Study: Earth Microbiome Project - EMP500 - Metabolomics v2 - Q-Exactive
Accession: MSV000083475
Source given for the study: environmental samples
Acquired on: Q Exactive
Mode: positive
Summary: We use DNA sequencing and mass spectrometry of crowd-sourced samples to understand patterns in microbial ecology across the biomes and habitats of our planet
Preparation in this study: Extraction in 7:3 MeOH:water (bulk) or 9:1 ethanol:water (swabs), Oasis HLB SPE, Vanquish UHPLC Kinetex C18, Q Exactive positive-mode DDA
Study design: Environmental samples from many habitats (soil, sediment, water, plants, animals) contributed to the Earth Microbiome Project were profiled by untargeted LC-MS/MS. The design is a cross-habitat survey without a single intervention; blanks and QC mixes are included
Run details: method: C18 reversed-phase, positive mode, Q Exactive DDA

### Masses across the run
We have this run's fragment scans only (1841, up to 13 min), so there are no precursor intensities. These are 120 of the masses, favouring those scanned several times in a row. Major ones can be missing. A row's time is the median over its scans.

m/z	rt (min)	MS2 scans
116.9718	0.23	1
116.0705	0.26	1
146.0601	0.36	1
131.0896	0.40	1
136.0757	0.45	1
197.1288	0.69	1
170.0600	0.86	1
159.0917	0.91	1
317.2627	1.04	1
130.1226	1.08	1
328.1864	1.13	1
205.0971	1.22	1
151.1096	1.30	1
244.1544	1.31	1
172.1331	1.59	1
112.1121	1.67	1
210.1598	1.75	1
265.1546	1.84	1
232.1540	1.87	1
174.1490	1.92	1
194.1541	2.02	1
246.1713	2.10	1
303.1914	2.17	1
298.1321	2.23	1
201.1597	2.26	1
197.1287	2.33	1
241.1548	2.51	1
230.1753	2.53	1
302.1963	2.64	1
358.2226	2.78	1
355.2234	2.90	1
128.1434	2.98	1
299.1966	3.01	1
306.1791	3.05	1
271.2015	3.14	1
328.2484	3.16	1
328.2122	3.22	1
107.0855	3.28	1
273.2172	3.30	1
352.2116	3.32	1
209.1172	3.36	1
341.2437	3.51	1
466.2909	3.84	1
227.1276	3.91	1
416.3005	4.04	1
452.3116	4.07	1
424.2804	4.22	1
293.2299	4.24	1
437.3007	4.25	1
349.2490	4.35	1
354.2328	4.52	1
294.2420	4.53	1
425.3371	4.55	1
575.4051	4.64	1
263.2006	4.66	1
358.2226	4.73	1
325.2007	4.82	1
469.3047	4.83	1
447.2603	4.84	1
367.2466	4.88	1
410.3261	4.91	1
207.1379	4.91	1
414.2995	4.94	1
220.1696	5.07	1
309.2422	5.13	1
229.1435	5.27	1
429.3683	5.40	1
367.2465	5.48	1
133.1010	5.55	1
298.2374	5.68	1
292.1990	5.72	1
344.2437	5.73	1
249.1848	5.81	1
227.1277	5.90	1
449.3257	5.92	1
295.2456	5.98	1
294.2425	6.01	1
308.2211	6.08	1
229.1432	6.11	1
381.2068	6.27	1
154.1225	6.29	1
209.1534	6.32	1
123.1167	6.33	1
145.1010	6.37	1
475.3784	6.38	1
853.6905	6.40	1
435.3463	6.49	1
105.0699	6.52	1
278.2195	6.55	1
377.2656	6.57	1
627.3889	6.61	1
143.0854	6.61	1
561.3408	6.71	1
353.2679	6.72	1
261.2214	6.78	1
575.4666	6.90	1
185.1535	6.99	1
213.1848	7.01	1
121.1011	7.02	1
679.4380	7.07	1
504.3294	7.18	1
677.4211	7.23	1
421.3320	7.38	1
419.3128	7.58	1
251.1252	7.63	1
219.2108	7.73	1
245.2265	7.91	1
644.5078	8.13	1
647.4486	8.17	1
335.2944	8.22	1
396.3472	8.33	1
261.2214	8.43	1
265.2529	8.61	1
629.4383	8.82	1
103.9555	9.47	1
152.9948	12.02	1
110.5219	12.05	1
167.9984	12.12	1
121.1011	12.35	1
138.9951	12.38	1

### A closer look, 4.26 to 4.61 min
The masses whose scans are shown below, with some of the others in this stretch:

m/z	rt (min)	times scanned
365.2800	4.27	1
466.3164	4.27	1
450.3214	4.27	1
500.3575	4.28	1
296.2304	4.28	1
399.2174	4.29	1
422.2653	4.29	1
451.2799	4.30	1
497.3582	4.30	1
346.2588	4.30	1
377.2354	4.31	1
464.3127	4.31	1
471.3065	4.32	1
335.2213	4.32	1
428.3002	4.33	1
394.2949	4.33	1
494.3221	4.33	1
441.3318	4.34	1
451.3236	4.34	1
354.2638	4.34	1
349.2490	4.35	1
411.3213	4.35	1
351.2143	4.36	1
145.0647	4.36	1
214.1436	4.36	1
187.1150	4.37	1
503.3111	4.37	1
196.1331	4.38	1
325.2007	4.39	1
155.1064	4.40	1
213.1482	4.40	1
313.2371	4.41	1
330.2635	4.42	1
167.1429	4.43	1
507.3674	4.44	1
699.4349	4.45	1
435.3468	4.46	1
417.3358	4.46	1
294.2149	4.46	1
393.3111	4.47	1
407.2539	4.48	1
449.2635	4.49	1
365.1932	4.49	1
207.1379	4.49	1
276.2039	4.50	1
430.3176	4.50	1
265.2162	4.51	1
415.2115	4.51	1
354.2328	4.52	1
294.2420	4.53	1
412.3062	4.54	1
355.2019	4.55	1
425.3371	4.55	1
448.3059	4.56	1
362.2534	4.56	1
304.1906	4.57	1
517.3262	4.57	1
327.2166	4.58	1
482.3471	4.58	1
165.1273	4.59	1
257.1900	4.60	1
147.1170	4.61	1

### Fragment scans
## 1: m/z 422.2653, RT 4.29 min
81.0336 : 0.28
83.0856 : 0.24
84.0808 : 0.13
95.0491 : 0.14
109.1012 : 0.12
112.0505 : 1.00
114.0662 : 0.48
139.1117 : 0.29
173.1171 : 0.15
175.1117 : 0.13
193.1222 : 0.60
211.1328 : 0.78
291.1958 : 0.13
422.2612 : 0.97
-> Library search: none. Ranked ion formulas (unconfirmed): C22H36N3O5+, score 0.30. Small ions: 173.1171 C9H17O3+, 139.1117 C9H15O+, 114.0662 C4H8N3O+, 112.0505 C4H6N3O+, 109.1012 C8H13+, 95.0491 C6H7O+, 84.0808 C5H10N+, 83.0856 C6H11+, 81.0336 C5H5O+.

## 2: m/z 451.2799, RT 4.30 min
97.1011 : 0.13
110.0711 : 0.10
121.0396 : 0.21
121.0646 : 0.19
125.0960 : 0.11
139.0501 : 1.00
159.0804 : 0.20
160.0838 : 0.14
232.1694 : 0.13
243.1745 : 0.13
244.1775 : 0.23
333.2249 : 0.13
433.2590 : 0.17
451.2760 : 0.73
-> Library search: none. Ranked ion formulas (unconfirmed): C24H39N2O6+, score 0.46. Small ions: 139.0501 C6H7N2O2+, 125.0960 C8H13O+, 121.0646 C8H9O+, 110.0711 C5H8N3+, 97.1011 C7H13+.

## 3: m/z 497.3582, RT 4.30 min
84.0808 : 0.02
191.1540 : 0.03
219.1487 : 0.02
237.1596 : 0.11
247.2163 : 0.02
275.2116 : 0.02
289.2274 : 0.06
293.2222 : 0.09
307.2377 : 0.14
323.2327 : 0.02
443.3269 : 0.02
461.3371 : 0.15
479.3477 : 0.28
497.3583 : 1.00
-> Ion formula probably C27H49N2O6+. Estimated probability 0.77.
Annotated peaks:
  84.0808: C5H10N+
  191.1540: C12H19N2+
  219.1487: C13H19N2O+
  237.1596: C13H21N2O2+
  247.2163: C16H27N2+
  275.2116: C17H27N2O+
  289.2274: C18H29N2O+
  293.2222: C17H29N2O2+
  307.2377: C18H31N2O2+
  323.2327: C18H31N2O3+
  443.3269: C27H43N2O3+ (3 H2O lost)
  461.3371: C27H45N2O4+ (2 H2O lost)
  479.3477: C27H47N2O5+ (H2O lost)
  497.3583: precursor

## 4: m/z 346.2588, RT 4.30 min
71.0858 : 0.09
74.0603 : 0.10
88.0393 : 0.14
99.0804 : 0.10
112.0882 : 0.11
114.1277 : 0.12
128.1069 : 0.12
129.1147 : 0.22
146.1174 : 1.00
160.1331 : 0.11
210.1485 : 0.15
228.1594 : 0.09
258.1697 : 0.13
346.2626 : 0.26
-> Ion formula probably C18H36NO5+. A better scan would help confirm this. Estimated probability 0.74.
Annotated peaks:
  71.0858: C5H11+
  74.0603: C3H8NO+
  88.0393: C3H6NO2+
  99.0804: C6H11O+
  114.1277: C7H16N+
  128.1069: C7H14NO+
  146.1174: C7H16NO2+
  160.1331: C8H18NO2+
  228.1594: C12H22NO3+
  258.1697: C13H24NO4+ (C5H12O lost)
  346.2626: precursor
Possible structures (probability):
  CCCCCC1CCCCCC(O)CC(O)C(O)C=CC(=O)O1 as [M+NH4]+ (0.13)
  CC1(CO)CN(C(O)CCCCCCCCC(=O)O)CC1(C)CO as [M+H]+ (0.03)
  not listed (0.84)

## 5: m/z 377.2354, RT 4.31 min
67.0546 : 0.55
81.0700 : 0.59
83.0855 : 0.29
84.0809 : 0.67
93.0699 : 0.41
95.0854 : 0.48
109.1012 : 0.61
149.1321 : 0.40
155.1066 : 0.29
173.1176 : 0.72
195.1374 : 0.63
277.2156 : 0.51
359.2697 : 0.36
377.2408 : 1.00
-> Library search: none. No formula scored well. Small ions: 173.1176 C9H17O3+, 155.1066 C9H15O2+, 149.1321 C11H17+, 109.1012 C8H13+, 95.0854 C7H11+, 93.0699 C7H9+, 84.0809 C5H10N+, 83.0855 C6H11+, 81.0700 C6H9+, 67.0546 C5H7+. Possible markers: 84.0809 (lysine or pipecolate immonium).

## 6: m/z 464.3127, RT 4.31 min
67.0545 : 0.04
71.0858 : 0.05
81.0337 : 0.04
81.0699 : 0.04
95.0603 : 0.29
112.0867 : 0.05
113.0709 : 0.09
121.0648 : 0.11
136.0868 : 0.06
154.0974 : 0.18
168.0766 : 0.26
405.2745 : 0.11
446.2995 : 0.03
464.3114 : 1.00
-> Ion formula probably C28H43NNaO3+. Another ion of the same compound would help confirm this.

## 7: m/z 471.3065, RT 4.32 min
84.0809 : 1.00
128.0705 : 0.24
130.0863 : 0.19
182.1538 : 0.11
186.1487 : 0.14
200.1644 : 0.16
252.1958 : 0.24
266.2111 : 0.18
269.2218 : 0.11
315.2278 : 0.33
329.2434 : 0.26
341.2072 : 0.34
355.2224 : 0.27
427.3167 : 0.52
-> Ion C24H43N2O7+; neutral C24H42N2O7, RDBE 5; structure open.
Annotated peaks:
  84.0809: C5H10N+
  128.0705: C6H10NO2+
  130.0863: C6H12NO2+
  182.1538: C11H20NO+
  186.1487: C10H20NO2+
  200.1644: C11H22NO2+
  252.1958: C15H26NO2+
  266.2111: C16H28NO2+
  269.2218: C15H29N2O2+
  315.2278: C16H31N2O4+
  329.2434: C17H33N2O4+
  341.2072: C17H29N2O5+
  355.2224: C18H31N2O5+
  427.3167: C23H43N2O5+ (CO2 lost)

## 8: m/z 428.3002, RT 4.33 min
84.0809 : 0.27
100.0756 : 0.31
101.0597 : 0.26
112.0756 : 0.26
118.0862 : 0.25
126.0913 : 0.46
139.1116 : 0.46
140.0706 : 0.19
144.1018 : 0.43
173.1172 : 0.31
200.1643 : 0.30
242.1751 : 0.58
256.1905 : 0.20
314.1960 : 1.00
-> Ion formula C23H42NO6+; adduct and structure open. Estimated probability 0.92.
Annotated peaks:
  84.0809: C5H10N+
  100.0756: C5H10NO+
  101.0597: C5H9O2+
  112.0756: C6H10NO+
  118.0862: C5H12NO2+
  126.0913: C7H12NO+
  139.1116: C9H15O+
  140.0706: C7H10NO2+
  144.1018: C7H14NO2+
  173.1172: C9H17O3+
  200.1643: C11H22NO2+
  242.1751: C13H24NO3+
  256.1905: C14H26NO3+
  314.1960: C16H28NO5+

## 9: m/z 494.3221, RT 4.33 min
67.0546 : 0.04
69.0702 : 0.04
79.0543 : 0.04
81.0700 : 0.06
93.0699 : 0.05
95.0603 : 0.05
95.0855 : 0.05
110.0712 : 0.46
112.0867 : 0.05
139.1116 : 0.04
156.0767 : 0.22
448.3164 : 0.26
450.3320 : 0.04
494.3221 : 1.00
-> Likely formula C26H43N3O6 ([M+H]+, ion C26H44N3O6+). Estimated probability 0.82.
Annotated peaks:
  67.0546: C5H7+
  69.0702: C5H9+
  79.0543: C6H7+
  81.0700: C6H9+
  93.0699: C7H9+
  95.0603: C5H7N2+
  95.0855: C7H11+
  110.0712: C5H8N3+
  112.0867: C5H10N3+
  139.1116: C9H15O+
  156.0767: C6H10N3O2+
  448.3164: C25H42N3O4+ (CH2O2 lost)
  450.3320: C25H44N3O4+ (CO2 lost)
  494.3221: precursor
Possible structures for C26H43N3O6 [M+H]+ (probability):
  CCCCCC(O)CCC1C(O)CC(O)C1CC=CCCCC(=O)NC(Cc1cnc[nH]1)C(=O)O (in silico) (0.08)
  not listed (0.92)

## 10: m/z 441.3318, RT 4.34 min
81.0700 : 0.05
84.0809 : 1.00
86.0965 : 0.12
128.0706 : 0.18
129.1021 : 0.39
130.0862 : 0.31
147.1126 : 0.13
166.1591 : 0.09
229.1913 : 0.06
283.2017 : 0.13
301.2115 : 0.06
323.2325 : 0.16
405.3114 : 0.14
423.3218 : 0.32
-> Likely formula C24H44N2O5 ([M+H]+, ion C24H45N2O5+). Estimated probability 0.84. Class: Carboxylic acids and derivatives.
Annotated peaks:
  81.0700: C6H9+
  84.0809: C5H10N+
  86.0965: C5H12N+
  128.0706: C6H10NO2+
  129.1021: C6H13N2O+
  130.0862: C6H12NO2+
  147.1126: C6H15N2O2+
  166.1591: C11H20N+
  229.1913: C12H25N2O2+
  283.2017: C15H27N2O3+
  301.2115: C15H29N2O4+
  323.2325: C18H31N2O3+
  405.3114: C24H41N2O3+ (2 H2O lost)
  423.3218: C24H43N2O4+ (H2O lost)

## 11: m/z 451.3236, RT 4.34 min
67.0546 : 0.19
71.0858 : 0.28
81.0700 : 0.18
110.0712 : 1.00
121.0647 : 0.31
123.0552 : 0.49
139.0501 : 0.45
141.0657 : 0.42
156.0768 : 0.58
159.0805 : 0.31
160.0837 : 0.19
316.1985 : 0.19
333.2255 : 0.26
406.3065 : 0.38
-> Ion formula probably C26H44NO5+. The selected precursor is its M+1 isotope peak.

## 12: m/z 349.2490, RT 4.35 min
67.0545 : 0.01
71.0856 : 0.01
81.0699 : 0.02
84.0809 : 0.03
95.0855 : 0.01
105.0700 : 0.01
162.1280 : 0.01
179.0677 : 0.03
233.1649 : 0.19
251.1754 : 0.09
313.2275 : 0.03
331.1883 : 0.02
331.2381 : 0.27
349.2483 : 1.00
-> Ion formula probably C20H33N2O3+. Estimated probability 0.80.
Annotated peaks:
  67.0545: C5H7+
  71.0856: C5H11+
  81.0699: C6H9+
  84.0809: C5H10N+
  95.0855: C7H11+
  105.0700: C8H9+
  162.1280: C11H16N+
  233.1649: C14H21N2O+
  251.1754: C14H23N2O2+ (C6H10O lost)
  313.2275: C20H29N2O+ (2 H2O lost)
  331.2381: C20H31N2O2+ (H2O lost)
  349.2483: precursor

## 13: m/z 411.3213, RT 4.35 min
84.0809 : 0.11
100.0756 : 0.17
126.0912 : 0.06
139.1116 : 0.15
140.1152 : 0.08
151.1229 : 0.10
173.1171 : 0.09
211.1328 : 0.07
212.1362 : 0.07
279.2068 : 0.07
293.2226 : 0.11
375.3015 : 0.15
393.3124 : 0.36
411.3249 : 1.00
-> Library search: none. No formula scored well. Small ions: 173.1171 C9H17O3+, 151.1229 C9H15N2+, 139.1116 C9H15O+, 126.0912 C7H12NO+, 100.0756 C5H10NO+, 84.0809 C5H10N+. Possible markers: 84.0809 (lysine or pipecolate immonium).

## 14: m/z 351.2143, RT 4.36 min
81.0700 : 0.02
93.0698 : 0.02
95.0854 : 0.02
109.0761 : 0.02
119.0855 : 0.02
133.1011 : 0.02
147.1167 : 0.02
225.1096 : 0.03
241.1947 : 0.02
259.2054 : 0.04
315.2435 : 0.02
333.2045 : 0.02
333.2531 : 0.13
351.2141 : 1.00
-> Ion formula probably C18H32NaO5+. This spectrum alone may not be enough to confirm it. Estimated probability 0.60.
Annotated peaks:
  81.0700: C6H9+
  93.0698: C7H9+
  95.0854: C7H11+
  119.0855: C9H11+
  147.1167: C11H15+
  225.1096: C10H18NaO4+
  259.2054: C18H27O+
  333.2045: C18H30NaO4+ (H2O lost)
  351.2141: precursor

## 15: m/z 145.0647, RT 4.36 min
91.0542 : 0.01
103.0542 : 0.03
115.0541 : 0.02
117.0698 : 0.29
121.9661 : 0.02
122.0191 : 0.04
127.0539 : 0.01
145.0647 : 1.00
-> Ion formula C10H9O+; adduct and structure open. Estimated probability 1.00.
Annotated peaks:
  91.0542: C7H7+ (C3H2O lost)
  103.0542: C8H7+ (C2H2O lost)
  115.0541: C9H7+ (CH2O lost)
  117.0698: C9H9+ (CO lost)
  127.0539: C10H7+ (H2O lost)
  145.0647: precursor

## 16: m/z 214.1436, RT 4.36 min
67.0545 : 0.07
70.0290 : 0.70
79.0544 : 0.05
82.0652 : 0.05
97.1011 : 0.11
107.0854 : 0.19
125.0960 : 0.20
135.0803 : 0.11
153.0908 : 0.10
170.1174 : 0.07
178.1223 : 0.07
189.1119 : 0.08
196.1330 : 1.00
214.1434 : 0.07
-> Ion formula C11H20NO3+; adduct and structure open. Estimated probability 1.00.
Annotated peaks:
  67.0545: C5H7+
  70.0290: C3H4NO+
  79.0544: C6H7+
  82.0652: C5H8N+
  97.1011: C7H13+
  107.0854: C8H11+
  125.0960: C8H13O+ (C3H7NO2 lost)
  135.0803: C9H11O+
  153.0908: C9H13O2+ (C2H7NO lost)
  170.1174: C9H16NO2+ (C2H4O lost)
  178.1223: C11H16NO+ (2 H2O lost)
  196.1330: C11H18NO2+ (H2O lost)
  214.1434: precursor

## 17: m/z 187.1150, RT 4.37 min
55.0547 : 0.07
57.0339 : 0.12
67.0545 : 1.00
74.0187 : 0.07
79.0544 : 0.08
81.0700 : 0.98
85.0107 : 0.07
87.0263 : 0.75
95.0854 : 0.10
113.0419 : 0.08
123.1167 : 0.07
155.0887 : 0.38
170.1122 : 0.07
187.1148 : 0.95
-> Ion formula C10H19OS+; adduct and structure open. Estimated probability 1.00.
Annotated peaks:
  55.0547: C4H7+
  57.0339: C3H5O+
  67.0545: C5H7+
  79.0544: C6H7+
  81.0700: C6H9+
  85.0107: C4H5S+
  87.0263: C4H7S+
  95.0854: C7H11+ (C3H8OS lost)
  113.0419: C6H9S+ (C4H10O lost)
  123.1167: C9H15+ (CH4OS lost)
  155.0887: C9H15S+ (CH4O lost)
  187.1148: precursor

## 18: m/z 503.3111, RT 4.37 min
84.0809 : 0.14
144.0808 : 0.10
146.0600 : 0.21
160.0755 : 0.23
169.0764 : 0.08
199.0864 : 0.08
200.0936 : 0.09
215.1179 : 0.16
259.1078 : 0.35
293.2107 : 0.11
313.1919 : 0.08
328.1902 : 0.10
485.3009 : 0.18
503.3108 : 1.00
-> Ion formula probably C28H43N2O6+. Estimated probability 0.67.
Annotated peaks:
  84.0809: C5H10N+
  144.0808: C10H10N+
  146.0600: C9H8NO+
  160.0755: C10H10NO+
  169.0764: C11H9N2+
  199.0864: C12H11N2O+
  200.0936: C12H12N2O+•
  215.1179: C13H15N2O+
  259.1078: C14H15N2O3+
  293.2107: C18H29O3+
  313.1919: C19H25N2O2+
  328.1902: C20H26NO3+
  485.3009: C28H41N2O5+ (H2O lost)
  503.3108: precursor

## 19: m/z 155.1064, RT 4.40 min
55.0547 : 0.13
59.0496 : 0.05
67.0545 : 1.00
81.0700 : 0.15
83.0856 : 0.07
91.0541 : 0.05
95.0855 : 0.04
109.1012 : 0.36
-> Ion formula C9H15O2+; adduct and structure open. Estimated probability 1.00.
Annotated peaks:
  55.0547: C4H7+
  59.0496: C3H7O+ (C6H8O lost)
  67.0545: C5H7+ (C4H8O2 lost)
  81.0700: C6H9+ (C3H6O2 lost)
  83.0856: C6H11+ (C3H4O2 lost)
  91.0541: C7H7+
  95.0855: C7H11+ (C2H4O2 lost)
  109.1012: C8H13+ (CH2O2 lost)

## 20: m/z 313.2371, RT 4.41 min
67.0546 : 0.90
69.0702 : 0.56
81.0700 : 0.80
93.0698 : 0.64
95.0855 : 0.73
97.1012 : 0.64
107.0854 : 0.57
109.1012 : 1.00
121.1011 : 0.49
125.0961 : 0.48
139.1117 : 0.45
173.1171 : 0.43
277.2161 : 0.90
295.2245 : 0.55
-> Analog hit: FA 18:2;O | [M+H]+ | delta +15.9949 | +O. (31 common, 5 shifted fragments) Likely C18H32O4, observed as [M+H]+. Most simply an extra oxygen (hydroxylated or oxidized form), position undetermined. The formula is firmer than the structure.
Annotated peaks:
  67.0546: C5H7+
  69.0702: C5H9+
  81.0700: C6H9+
  93.0698: C7H9+
  95.0855: C7H11+
  97.1012: C7H13+
  107.0854: C8H11+
  109.1012: C8H13+
  125.0961: C8H13O+
  139.1117: C9H15O+
  277.2161: C18H29O2+ (2 H2O lost)

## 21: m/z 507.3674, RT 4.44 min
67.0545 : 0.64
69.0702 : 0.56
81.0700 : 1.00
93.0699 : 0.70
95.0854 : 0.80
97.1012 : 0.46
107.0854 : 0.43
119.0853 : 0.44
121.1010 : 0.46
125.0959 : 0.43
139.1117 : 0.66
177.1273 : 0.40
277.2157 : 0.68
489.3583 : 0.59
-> Likely formula C30H50O6 ([M+H]+, ion C30H51O6+). Estimated probability 0.72.
Annotated peaks:
  67.0545: C5H7+
  69.0702: C5H9+
  81.0700: C6H9+
  93.0699: C7H9+
  95.0854: C7H11+
  97.1012: C7H13+
  107.0854: C8H11+
  119.0853: C9H11+
  125.0959: C8H13O+
  139.1117: C9H15O+
  177.1273: C12H17O+
  277.2157: C18H29O2+
  489.3583: C30H49O5+ (H2O lost)

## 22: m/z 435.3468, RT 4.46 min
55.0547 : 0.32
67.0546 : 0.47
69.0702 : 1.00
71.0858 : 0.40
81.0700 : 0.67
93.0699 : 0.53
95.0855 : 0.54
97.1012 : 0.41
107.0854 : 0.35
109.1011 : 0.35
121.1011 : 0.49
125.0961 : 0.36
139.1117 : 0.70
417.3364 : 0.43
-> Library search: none. No formula scored well. Precursor loses H2O to 417.3364. Small ions: 139.1117 C9H15O+, 125.0961 C8H13O+, 109.1011 C8H13+, 107.0854 C8H11+, 97.1012 C7H13+, 95.0855 C7H11+, 93.0699 C7H9+, 81.0700 C6H9+, 71.0858 C5H11+, 69.0702 C5H9+, 67.0546 C5H7+, 55.0547 C4H7+.

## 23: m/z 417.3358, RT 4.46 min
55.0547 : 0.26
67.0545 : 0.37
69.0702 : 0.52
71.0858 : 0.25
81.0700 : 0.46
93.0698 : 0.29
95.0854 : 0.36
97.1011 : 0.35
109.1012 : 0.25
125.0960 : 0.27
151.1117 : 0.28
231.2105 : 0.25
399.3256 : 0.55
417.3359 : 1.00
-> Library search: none. No formula scored well. Precursor loses H2O to 399.3256. Small ions: 151.1117 C10H15O+, 125.0960 C8H13O+, 109.1012 C8H13+, 97.1011 C7H13+, 95.0854 C7H11+, 93.0698 C7H9+, 81.0700 C6H9+, 71.0858 C5H11+, 69.0702 C5H9+, 67.0545 C5H7+, 55.0547 C4H7+.

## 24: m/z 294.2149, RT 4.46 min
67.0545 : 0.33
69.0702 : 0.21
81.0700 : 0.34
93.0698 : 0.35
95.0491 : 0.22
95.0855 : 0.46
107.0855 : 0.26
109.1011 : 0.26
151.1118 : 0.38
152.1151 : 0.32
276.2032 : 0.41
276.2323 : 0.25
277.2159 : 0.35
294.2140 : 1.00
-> Ion formula C18H29O3+; adduct and structure open. The selected precursor is its M+1 isotope peak. Estimated probability 0.91.

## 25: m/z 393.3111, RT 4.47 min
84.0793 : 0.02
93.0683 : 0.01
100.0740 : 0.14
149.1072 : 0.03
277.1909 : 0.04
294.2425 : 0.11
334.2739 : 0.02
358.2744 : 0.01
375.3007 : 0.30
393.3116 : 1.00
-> Ion formula C23H41N2O3+; adduct and structure open. Estimated probability 0.99.
Annotated peaks:
  149.1072: C9H13N2+
  277.1909: C16H25N2O2+
  294.2425: C18H32NO2+ (C5H9NO lost)
  334.2739: C21H36NO2+ (C2H5NO lost)
  358.2744: C23H36NO2+ (H2O + NH3 lost)
  375.3007: C23H39N2O2+ (H2O lost)
  393.3116: precursor

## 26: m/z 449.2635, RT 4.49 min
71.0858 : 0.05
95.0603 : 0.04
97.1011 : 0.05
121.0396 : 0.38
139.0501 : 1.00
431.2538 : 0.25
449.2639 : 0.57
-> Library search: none. Ranked ion formulas (unconfirmed): C24H37N2O6+, score 0.68. The first would be C24H36N2O6 as [M+H]+. Under C24H37N2O6+: peaks explained: 431.2538 C24H35N2O5+, 139.0501 C6H7N2O2+, 121.0396 C6H5N2O+, 97.1011 C7H13+, 95.0603 C5H7N2+, 71.0858 C5H11+. Precursor loses H2O to 431.2538.

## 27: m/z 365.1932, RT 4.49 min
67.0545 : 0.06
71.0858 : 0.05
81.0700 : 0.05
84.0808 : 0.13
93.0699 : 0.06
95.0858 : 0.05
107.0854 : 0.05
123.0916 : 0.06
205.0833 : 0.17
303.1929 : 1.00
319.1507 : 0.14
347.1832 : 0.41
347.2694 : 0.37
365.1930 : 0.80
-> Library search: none. No formula scored well. Precursor loses H2O to 347.1832, C2H6O to 319.1507. Small ions: 123.0916 C7H11N2+, 93.0699 C7H9+, 84.0808 C5H10N+, 81.0700 C6H9+, 71.0858 C5H11+, 67.0545 C5H7+.

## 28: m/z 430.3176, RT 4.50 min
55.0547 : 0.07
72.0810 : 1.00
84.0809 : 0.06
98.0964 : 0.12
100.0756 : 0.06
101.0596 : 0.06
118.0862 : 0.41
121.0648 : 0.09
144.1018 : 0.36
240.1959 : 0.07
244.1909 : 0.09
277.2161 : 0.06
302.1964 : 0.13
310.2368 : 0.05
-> Ion formula probably C23H44NO6+. A better scan would help confirm this. Estimated probability 0.57.
Annotated peaks:
  55.0547: C4H7+
  72.0810: C4H10N+
  84.0809: C5H10N+
  98.0964: C6H12N+
  100.0756: C5H10NO+
  101.0596: C5H9O2+
  118.0862: C5H12NO2+
  121.0648: C8H9O+
  144.1018: C7H14NO2+
  240.1959: C14H26NO2+
  244.1909: C13H26NO3+
  302.1964: C15H28NO5+
  310.2368: C18H32NO3+

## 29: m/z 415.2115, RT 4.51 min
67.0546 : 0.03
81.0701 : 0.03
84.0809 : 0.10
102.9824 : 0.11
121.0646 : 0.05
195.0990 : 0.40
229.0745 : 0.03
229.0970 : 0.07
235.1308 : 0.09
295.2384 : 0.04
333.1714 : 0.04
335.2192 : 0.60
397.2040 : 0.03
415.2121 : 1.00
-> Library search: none. No formula scored well. Small ions: 121.0646 C8H9O+, 84.0809 C5H10N+, 81.0701 C6H9+, 67.0546 C5H7+. Possible markers: 84.0809 (lysine or pipecolate immonium).

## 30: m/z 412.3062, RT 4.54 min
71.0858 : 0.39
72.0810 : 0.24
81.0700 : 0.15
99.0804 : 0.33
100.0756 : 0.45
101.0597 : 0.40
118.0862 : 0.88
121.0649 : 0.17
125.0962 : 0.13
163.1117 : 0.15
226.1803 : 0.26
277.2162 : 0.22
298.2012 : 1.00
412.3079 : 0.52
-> Likely formula C23H41NO5 ([M+H]+, ion C23H42NO5+). Estimated probability 0.80.
Annotated peaks:
  71.0858: C5H11+
  72.0810: C4H10N+
  81.0700: C6H9+
  99.0804: C6H11O+
  100.0756: C5H10NO+
  101.0597: C5H9O2+
  118.0862: C5H12NO2+
  121.0649: C8H9O+
  125.0962: C8H13O+
  163.1117: C11H15O+
  226.1803: C13H24NO2+
  277.2162: C18H29O2+
  298.2012: C16H28NO4+
  412.3079: precursor

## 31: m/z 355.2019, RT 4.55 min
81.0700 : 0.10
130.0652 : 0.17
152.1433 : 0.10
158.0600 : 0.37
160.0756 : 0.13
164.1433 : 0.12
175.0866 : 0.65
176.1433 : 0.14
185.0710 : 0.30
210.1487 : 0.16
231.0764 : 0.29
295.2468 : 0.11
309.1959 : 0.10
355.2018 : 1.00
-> Ion formula probably C21H27N2O3+. Estimated probability 0.66.
Annotated peaks:
  81.0700: C6H9+
  130.0652: C9H8N+
  152.1433: C10H18N+
  158.0600: C10H8NO+
  160.0756: C10H10NO+
  164.1433: C11H18N+
  175.0866: C10H11N2O+
  176.1433: C12H18N+
  185.0710: C11H9N2O+
  210.1487: C12H20NO2+
  231.0764: C12H11N2O3+
  309.1959: C20H25N2O+ (CH2O2 lost)
  355.2018: precursor

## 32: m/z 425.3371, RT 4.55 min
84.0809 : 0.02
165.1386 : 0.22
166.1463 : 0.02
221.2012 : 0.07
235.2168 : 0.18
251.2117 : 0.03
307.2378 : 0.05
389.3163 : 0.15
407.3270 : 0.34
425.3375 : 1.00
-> Likely formula C24H44N2O4 ([M+H]+, ion C24H45N2O4+). Estimated probability 0.73.
Annotated peaks:
  84.0809: C5H10N+
  165.1386: C10H17N2+
  221.2012: C14H25N2+
  235.2168: C15H27N2+
  251.2117: C15H27N2O+
  307.2378: C18H31N2O2+
  389.3163: C24H41N2O2+ (2 H2O lost)
  407.3270: C24H43N2O3+ (H2O lost)
  425.3375: precursor

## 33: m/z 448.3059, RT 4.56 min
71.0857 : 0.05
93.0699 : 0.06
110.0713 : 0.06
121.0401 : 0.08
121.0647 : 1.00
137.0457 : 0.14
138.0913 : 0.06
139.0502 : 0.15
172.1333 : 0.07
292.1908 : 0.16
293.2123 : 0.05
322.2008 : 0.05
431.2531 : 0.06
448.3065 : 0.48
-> Ion formula C26H42NO5+; adduct and structure open. Estimated probability 0.97.
Annotated peaks:
  71.0857: C5H11+
  93.0699: C7H9+
  121.0647: C8H9O+
  138.0913: C8H12NO+
  172.1333: C9H18NO2+
  292.1908: C17H26NO3+
  322.2008: C18H28NO4+
  448.3065: precursor

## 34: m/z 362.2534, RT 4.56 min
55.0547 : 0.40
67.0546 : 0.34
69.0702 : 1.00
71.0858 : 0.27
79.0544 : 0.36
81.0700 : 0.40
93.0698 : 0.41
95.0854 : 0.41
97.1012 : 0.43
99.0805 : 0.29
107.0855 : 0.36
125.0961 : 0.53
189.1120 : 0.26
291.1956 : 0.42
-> Ion formula C18H36NO6+; adduct and structure open. Estimated probability 1.00.
Annotated peaks:
  55.0547: C4H7+
  67.0546: C5H7+
  69.0702: C5H9+
  71.0858: C5H11+
  79.0544: C6H7+
  81.0700: C6H9+
  93.0698: C7H9+
  95.0854: C7H11+
  97.1012: C7H13+
  99.0805: C6H11O+
  107.0855: C8H11+
  125.0961: C8H13O+
  189.1120: C9H17O4+
  291.1956: C18H27O3+

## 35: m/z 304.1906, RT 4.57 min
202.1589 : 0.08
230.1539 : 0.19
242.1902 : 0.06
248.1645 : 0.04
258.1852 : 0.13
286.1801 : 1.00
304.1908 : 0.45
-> Ion formula C18H26NO3+; adduct and structure open. Estimated probability 0.98.
Annotated peaks:
  202.1589: C14H20N+
  230.1539: C15H20NO+ (C3H6O2 lost)
  242.1902: C17H24N+ (CH2O3 lost)
  248.1645: C15H22NO2+ (C3H4O lost)
  258.1852: C17H24NO+ (CH2O2 lost)
  286.1801: C18H24NO2+ (H2O lost)
  304.1908: precursor

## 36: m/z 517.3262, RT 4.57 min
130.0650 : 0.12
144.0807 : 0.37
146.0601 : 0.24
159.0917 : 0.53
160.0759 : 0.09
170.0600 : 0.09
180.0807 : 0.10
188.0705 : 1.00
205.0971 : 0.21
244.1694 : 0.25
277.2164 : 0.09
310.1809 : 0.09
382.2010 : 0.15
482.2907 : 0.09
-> Likely formula C29H44N2O6 ([M+H]+, ion C29H45N2O6+). Estimated probability 0.93.
Annotated peaks:
  130.0650: C9H8N+
  144.0807: C10H10N+
  146.0601: C9H8NO+
  159.0917: C10H11N2+
  160.0759: C10H10NO+
  170.0600: C11H8NO+
  180.0807: C13H10N+
  188.0705: C11H10NO2+
  205.0971: C11H13N2O2+
  244.1694: C16H22NO+
  277.2164: C18H29O2+
  310.1809: C20H24NO2+
  482.2907: C29H40NO5+ (H2O + NH3 lost)

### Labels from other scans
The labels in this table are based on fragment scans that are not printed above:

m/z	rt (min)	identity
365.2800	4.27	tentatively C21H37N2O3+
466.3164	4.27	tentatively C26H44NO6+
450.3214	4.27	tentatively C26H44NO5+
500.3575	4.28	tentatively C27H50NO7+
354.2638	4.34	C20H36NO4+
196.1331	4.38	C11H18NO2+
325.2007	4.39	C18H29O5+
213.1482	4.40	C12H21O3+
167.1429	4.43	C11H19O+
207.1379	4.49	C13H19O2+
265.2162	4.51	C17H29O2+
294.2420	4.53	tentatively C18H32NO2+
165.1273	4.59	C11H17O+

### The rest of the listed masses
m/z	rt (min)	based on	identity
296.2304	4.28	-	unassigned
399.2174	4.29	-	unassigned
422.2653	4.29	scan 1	unassigned
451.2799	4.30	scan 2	unassigned
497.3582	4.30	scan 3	tentatively C27H49N2O6+
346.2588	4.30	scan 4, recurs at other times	tentatively C18H36NO5+ (perhaps background, or a peak's tail)
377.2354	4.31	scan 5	unassigned
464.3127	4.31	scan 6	tentatively C28H43NNaO3+
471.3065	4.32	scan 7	C24H43N2O7+
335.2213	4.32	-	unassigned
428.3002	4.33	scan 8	C23H42NO6+
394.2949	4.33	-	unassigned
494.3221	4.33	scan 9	probably C26H43N3O6 [M+H]+
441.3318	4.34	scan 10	probably C24H44N2O5 [M+H]+
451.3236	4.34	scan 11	perhaps an isotope peak of C26H44NO5+
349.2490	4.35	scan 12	tentatively C20H33N2O3+
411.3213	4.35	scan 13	unassigned
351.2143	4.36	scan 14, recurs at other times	tentatively C18H32NaO5+ (perhaps background, or a peak's tail)
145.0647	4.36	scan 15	C10H9O+
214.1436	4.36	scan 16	C11H20NO3+
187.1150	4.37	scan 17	C10H19OS+
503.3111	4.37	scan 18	tentatively C28H43N2O6+
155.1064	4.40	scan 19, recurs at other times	C9H15O2+ (perhaps background, or a peak's tail)
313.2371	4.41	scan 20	probably C18H32O4 [M+H]+
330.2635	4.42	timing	probably [M+NH4]+ of the molecule that gives 313.2371 (C18H32O4)
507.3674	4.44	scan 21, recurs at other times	probably C30H50O6 [M+H]+ (perhaps background, or a peak's tail)
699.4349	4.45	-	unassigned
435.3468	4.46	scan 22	unassigned
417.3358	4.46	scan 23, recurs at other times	unassigned (perhaps background, or a peak's tail)
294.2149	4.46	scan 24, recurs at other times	perhaps an isotope peak of C18H29O3+ (perhaps background, or a peak's tail)
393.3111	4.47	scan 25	C23H41N2O3+
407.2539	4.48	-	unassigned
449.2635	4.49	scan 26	unassigned
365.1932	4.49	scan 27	unassigned
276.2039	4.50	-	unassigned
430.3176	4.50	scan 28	tentatively C23H44NO6+
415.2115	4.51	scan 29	unassigned
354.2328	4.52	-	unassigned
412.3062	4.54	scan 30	probably C23H41NO5 [M+H]+
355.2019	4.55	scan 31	tentatively C21H27N2O3+
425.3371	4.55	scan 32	probably C24H44N2O4 [M+H]+
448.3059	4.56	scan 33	C26H42NO5+
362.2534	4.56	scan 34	C18H36NO6+
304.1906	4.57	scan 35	C18H26NO3+
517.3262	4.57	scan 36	probably C29H44N2O6 [M+H]+
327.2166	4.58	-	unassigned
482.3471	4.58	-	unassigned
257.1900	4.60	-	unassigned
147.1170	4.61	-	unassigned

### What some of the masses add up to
- At 4.41 min, 2 masses probably come from one molecule, C18H32O4: 313.2371 [M+H]+ and 330.2635 [M+NH4]+.